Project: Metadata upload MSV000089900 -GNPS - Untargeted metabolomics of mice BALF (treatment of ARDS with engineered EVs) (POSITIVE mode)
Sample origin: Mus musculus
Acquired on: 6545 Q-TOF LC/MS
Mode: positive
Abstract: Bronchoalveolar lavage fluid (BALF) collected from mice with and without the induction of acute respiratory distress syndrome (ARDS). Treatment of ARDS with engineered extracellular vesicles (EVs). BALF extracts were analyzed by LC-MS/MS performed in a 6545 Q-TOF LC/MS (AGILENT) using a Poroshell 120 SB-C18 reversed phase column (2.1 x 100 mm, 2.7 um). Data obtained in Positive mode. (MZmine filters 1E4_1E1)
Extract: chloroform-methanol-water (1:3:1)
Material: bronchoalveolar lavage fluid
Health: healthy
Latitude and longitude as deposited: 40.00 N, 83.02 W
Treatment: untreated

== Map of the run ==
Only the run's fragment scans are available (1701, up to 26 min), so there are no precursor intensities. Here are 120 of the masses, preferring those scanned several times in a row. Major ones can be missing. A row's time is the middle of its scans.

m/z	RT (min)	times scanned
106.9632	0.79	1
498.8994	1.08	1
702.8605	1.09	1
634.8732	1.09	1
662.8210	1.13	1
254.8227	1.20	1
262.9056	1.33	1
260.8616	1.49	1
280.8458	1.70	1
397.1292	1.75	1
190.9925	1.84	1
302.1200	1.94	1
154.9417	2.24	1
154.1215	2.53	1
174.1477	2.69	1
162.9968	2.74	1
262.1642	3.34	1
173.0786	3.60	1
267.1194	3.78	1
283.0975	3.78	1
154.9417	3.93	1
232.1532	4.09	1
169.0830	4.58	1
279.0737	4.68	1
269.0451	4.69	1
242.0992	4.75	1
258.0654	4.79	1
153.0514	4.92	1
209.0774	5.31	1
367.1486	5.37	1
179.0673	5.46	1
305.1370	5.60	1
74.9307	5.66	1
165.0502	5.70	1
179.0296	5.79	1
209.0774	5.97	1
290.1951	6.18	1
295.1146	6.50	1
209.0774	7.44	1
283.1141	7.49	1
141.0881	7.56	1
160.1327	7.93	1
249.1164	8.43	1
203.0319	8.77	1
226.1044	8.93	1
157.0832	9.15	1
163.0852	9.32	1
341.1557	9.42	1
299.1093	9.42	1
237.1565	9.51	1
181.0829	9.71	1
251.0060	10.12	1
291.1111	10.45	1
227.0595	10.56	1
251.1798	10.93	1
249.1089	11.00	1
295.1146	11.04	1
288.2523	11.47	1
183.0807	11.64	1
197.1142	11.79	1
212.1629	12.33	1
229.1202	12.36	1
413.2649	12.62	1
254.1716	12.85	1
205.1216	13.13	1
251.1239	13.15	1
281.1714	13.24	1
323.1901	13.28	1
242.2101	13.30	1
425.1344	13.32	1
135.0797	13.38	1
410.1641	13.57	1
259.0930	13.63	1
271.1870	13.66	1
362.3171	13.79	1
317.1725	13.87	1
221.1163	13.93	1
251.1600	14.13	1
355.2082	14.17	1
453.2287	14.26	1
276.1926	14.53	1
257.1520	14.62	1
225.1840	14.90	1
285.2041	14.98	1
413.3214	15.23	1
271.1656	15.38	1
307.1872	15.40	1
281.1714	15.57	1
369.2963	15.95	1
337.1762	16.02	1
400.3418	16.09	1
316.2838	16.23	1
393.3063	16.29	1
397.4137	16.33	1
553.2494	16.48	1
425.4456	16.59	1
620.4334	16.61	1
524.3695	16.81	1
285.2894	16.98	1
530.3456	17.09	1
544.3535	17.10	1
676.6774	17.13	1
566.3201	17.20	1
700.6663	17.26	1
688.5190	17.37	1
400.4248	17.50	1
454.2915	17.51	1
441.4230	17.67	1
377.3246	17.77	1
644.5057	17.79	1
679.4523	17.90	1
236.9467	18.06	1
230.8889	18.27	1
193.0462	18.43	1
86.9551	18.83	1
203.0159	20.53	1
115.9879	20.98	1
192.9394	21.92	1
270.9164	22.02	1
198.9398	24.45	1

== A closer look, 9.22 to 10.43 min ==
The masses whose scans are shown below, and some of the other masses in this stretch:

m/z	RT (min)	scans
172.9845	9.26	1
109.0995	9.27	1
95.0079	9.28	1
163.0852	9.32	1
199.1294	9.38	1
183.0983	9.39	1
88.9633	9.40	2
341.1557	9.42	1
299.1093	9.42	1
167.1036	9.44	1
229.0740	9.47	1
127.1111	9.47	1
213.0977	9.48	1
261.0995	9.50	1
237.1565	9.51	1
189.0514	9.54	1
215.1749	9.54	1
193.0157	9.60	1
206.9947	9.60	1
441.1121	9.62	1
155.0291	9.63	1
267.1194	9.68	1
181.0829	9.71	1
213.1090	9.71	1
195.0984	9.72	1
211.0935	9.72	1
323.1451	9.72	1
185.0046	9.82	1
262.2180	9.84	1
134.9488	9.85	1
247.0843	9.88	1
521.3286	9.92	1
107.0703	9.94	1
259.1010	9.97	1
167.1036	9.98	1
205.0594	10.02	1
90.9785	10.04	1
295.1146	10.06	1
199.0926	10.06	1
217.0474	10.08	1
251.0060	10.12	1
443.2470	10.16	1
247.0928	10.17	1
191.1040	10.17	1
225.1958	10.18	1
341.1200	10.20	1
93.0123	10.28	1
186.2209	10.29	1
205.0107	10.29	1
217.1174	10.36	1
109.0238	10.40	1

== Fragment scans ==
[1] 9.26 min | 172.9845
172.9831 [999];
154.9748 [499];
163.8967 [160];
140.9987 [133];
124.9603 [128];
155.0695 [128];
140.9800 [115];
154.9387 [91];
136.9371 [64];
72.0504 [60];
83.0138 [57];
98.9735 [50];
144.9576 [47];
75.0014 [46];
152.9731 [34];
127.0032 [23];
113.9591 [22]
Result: Likely inorganic or metal-containing ion. Estimated probability 0.65.

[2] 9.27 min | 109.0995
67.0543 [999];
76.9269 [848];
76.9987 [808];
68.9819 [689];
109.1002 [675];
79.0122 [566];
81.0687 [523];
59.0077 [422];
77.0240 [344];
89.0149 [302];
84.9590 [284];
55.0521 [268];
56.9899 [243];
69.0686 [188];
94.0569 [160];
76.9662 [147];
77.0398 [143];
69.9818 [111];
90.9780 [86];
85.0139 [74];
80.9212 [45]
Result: Neutral losses: C2H4 to 81.0687.

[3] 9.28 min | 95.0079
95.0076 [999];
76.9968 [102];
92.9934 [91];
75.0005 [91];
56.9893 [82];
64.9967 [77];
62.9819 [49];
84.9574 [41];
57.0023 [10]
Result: Neutral losses: H2O to 76.9968, CH2O to 64.9967, CH4O to 62.9819.

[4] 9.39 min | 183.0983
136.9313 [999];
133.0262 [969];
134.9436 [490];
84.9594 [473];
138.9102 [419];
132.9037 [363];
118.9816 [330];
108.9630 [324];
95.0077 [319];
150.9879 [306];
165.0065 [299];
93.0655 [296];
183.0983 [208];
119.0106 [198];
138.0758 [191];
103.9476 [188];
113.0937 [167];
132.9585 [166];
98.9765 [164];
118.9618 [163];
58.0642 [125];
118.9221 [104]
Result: Neutral losses: CH3NO to 138.0758.

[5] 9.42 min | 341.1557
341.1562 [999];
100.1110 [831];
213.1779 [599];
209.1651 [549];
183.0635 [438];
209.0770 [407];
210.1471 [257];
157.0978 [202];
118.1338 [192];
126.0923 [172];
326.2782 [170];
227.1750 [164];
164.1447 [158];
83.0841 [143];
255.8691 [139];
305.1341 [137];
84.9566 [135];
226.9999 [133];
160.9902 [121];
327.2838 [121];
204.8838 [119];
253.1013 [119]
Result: Tentative composition C15H26NaO7+. The call may need more than this one scan. Much of the strong signal is not assigned to this ion.

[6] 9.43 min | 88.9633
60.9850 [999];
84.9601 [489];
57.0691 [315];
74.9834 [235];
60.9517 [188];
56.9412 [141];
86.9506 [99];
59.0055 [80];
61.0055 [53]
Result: Likely inorganic or metal-containing ion. Estimated probability 0.80.

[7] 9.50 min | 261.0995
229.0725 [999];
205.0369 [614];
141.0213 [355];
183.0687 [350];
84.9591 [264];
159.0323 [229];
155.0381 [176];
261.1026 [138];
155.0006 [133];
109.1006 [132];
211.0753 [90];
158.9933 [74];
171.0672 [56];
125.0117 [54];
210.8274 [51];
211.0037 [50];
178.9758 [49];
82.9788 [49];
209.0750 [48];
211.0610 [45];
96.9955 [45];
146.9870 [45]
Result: Reads as calcium adduct ion (CaC10H21O5+). Estimated probability 0.77.

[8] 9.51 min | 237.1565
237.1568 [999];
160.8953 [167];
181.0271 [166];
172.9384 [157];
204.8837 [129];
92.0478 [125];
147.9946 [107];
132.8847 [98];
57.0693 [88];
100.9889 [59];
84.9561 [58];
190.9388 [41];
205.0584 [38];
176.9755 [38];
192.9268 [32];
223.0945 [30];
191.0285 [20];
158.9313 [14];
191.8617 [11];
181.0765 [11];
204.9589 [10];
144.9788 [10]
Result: Tentative composition C11H22N2NaO2+. Another ion of the same compound would help confirm this.

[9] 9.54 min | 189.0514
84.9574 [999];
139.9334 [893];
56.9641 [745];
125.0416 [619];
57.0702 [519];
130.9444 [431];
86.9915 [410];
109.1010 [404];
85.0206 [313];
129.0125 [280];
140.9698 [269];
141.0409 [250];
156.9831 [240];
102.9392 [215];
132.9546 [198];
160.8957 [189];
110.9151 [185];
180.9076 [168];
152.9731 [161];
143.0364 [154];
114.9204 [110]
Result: Unknown.

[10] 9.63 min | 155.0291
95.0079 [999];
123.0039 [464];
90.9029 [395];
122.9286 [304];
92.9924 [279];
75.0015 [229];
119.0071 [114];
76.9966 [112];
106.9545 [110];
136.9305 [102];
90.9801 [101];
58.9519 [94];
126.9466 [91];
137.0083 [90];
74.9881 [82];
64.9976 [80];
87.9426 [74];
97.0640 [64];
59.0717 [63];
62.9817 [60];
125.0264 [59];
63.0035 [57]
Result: Neutral losses: CH4O to 123.0039, 2 H2O to 119.0071, C2H4O2 to 95.0079.

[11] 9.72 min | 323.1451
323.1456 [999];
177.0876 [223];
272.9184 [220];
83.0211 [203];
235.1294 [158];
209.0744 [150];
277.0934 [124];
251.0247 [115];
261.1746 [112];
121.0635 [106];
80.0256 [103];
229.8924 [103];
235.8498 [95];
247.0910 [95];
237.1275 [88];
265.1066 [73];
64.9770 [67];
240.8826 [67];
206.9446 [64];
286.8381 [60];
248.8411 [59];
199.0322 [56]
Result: Tentative composition C15H24NaO6+. The call may need more than this one scan.

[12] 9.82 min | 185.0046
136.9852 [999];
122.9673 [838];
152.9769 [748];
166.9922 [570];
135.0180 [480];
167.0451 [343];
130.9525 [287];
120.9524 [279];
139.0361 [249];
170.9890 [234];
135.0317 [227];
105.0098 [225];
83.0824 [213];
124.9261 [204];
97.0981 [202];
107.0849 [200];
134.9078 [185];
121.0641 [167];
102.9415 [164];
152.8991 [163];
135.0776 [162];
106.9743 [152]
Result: Likely inorganic or metal-containing ion. This scan alone may not settle the call. Estimated probability 0.78.

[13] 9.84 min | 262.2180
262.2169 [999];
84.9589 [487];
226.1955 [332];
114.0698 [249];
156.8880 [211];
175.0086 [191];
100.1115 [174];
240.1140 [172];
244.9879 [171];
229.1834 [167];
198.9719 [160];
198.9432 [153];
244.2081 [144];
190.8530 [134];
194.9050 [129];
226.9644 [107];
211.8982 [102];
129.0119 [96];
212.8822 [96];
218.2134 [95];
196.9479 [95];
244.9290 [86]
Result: Neutral losses: H2O to 244.2081, 2 H2O to 226.1955.

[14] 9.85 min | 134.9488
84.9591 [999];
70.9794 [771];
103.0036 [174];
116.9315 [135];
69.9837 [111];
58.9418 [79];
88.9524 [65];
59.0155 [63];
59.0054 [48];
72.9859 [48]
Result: Likely inorganic or metal-containing ion. Estimated probability 0.80.

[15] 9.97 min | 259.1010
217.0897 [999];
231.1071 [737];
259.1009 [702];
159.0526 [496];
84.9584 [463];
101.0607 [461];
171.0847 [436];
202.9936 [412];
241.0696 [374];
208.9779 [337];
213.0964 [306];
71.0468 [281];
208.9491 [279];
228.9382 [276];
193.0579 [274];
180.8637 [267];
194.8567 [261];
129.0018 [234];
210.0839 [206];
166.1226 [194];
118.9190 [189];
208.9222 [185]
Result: Neutral losses: CO to 231.1071, C2H2O to 217.0897, CH2O2 to 213.0964.

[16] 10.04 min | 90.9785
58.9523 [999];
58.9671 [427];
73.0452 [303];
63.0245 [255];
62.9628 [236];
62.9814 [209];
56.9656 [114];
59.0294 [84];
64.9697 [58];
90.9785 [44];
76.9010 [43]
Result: Likely salt cluster ion. Estimated probability 0.80.

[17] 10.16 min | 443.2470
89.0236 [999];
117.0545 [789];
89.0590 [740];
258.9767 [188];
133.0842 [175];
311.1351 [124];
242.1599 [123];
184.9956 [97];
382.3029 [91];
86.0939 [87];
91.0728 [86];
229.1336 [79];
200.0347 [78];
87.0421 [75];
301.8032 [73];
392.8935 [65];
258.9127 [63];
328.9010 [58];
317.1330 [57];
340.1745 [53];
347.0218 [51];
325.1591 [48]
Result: [M+H]+ of C19H38O11; best candidate, uncertain: O=C(O)CCOCCOCCOCCOCCOCCOCCOCCOCCO. Estimated probability 0.61.
Annotated peaks: 89.0236 = C3H5O3+ | 89.0590 = C4H9O2+ | 117.0545 = C5H9O3+
Chance of each structure for C19H38O11 [M+H]+: 61% O=C(O)CCOCCOCCOCCOCCOCCOCCOCCOCCO | 39% not listed

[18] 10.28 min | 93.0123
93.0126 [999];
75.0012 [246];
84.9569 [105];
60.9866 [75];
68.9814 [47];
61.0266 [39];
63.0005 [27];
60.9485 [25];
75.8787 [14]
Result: Neutral losses: H2O to 75.0012, CH4O to 60.9866.

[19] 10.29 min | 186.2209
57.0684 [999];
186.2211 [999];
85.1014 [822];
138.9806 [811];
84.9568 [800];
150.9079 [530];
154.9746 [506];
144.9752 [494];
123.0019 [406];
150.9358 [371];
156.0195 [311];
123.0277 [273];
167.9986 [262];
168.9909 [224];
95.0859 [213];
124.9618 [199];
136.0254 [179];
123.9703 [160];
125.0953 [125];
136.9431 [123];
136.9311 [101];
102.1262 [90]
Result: Tentative composition C12H28N+. Much of the strong signal is not assigned to this ion.

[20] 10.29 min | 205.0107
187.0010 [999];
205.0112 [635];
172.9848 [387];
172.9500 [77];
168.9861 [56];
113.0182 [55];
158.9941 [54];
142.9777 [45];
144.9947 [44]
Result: Neutral losses: H2O to 187.0010, CH4O to 172.9848.

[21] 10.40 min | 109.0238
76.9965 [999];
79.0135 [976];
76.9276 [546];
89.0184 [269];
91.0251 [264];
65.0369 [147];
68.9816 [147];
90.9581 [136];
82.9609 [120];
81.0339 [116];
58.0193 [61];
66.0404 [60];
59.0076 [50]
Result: Neutral losses: HF to 89.0184, CH2O to 79.0135, CH4O to 76.9965.

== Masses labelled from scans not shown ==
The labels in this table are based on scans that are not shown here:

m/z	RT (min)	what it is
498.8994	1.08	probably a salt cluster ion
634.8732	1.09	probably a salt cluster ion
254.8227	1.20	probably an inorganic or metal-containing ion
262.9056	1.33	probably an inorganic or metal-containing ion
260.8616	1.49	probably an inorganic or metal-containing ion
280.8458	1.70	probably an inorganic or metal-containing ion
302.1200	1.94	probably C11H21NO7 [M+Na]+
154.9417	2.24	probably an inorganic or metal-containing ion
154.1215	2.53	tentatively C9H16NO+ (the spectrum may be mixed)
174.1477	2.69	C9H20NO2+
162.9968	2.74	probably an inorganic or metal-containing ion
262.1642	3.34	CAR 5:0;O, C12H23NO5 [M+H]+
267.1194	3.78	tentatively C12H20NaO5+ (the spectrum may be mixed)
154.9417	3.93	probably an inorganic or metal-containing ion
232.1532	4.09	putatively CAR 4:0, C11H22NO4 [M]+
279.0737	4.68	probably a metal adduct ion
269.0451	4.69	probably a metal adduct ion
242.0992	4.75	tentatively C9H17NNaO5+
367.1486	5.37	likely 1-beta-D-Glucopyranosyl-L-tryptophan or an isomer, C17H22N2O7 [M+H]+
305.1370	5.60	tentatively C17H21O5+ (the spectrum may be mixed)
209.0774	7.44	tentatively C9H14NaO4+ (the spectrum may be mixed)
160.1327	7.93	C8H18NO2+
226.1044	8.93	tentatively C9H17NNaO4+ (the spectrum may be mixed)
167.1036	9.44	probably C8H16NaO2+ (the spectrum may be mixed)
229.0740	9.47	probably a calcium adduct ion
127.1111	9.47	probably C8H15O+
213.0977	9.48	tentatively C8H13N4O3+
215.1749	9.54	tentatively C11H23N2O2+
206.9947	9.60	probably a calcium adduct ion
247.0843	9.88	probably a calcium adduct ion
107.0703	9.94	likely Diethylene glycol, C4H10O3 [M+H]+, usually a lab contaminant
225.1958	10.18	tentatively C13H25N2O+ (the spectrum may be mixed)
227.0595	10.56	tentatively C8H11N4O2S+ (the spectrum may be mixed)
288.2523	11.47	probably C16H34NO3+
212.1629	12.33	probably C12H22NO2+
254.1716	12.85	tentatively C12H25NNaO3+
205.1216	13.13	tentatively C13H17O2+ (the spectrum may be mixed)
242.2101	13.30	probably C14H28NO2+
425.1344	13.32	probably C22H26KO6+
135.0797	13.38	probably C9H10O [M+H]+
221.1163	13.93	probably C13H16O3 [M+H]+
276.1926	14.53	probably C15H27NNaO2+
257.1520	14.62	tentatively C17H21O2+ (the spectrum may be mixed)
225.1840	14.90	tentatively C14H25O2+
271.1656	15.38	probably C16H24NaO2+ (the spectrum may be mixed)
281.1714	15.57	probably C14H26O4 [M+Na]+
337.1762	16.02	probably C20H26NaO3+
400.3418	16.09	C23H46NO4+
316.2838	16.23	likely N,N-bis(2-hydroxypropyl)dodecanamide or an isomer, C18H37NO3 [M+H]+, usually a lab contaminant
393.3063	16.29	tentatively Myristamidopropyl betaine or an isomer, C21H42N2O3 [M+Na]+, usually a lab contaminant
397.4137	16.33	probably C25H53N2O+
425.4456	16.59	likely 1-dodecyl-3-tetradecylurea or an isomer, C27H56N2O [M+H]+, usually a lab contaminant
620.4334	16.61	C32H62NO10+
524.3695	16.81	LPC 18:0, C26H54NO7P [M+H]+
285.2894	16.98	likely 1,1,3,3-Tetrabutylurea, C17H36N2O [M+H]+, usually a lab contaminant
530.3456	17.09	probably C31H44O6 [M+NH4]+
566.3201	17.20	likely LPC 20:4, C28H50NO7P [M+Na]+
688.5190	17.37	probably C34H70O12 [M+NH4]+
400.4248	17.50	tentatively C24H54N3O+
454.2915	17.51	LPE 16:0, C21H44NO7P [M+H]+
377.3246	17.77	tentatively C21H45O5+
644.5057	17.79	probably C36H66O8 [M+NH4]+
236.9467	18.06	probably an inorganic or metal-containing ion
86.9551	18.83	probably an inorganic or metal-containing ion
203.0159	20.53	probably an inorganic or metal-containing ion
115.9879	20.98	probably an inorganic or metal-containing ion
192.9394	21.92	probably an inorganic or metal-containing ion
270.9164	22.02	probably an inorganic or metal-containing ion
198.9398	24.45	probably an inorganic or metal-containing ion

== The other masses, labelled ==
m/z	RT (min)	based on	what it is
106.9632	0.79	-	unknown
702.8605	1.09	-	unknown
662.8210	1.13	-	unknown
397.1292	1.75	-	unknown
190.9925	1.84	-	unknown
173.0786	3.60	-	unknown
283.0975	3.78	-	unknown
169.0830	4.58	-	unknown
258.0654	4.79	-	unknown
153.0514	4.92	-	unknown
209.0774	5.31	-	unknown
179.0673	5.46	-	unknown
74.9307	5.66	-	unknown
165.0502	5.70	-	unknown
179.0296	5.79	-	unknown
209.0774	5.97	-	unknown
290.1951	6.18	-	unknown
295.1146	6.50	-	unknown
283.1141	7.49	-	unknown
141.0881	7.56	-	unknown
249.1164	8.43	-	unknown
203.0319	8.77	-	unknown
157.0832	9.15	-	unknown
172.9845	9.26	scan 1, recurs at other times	probably an inorganic or metal-containing ion (perhaps background, or a peak's tail)
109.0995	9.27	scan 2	unknown
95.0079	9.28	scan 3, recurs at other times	unknown (perhaps background, or a peak's tail)
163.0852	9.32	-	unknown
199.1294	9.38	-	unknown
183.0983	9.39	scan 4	unknown
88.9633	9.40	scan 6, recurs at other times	probably an inorganic or metal-containing ion (perhaps background, or a peak's tail)
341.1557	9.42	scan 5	tentatively C15H26NaO7+ (the spectrum may be mixed)
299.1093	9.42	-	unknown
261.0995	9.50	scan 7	probably a calcium adduct ion
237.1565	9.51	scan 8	tentatively C11H22N2NaO2+
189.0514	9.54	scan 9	unknown
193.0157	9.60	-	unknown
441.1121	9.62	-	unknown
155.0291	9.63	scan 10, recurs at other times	unknown (perhaps background, or a peak's tail)
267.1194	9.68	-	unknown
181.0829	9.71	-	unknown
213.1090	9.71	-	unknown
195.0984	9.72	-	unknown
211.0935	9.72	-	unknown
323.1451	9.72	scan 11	tentatively C15H24NaO6+
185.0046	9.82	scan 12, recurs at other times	probably an inorganic or metal-containing ion (perhaps background, or a peak's tail)
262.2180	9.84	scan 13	unknown
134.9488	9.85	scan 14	probably an inorganic or metal-containing ion
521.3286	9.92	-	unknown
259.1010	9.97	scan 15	unknown
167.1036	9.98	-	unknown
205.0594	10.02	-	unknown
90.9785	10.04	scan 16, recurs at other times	probably a salt cluster ion (perhaps background, or a peak's tail)
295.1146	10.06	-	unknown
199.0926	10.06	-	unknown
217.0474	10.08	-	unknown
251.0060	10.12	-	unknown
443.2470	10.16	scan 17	tentatively O=C(O)CCOCCOCCOCCOCCOCCOCCOCCOCCO, C19H38O11 [M+H]+, usually a lab contaminant
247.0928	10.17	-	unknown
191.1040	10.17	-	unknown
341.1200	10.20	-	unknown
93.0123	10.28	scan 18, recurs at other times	unknown (perhaps background, or a peak's tail)
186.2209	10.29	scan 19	tentatively C12H28N+ (the spectrum may be mixed)
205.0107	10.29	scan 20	unknown
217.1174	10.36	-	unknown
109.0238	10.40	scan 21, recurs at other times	unknown (perhaps background, or a peak's tail)
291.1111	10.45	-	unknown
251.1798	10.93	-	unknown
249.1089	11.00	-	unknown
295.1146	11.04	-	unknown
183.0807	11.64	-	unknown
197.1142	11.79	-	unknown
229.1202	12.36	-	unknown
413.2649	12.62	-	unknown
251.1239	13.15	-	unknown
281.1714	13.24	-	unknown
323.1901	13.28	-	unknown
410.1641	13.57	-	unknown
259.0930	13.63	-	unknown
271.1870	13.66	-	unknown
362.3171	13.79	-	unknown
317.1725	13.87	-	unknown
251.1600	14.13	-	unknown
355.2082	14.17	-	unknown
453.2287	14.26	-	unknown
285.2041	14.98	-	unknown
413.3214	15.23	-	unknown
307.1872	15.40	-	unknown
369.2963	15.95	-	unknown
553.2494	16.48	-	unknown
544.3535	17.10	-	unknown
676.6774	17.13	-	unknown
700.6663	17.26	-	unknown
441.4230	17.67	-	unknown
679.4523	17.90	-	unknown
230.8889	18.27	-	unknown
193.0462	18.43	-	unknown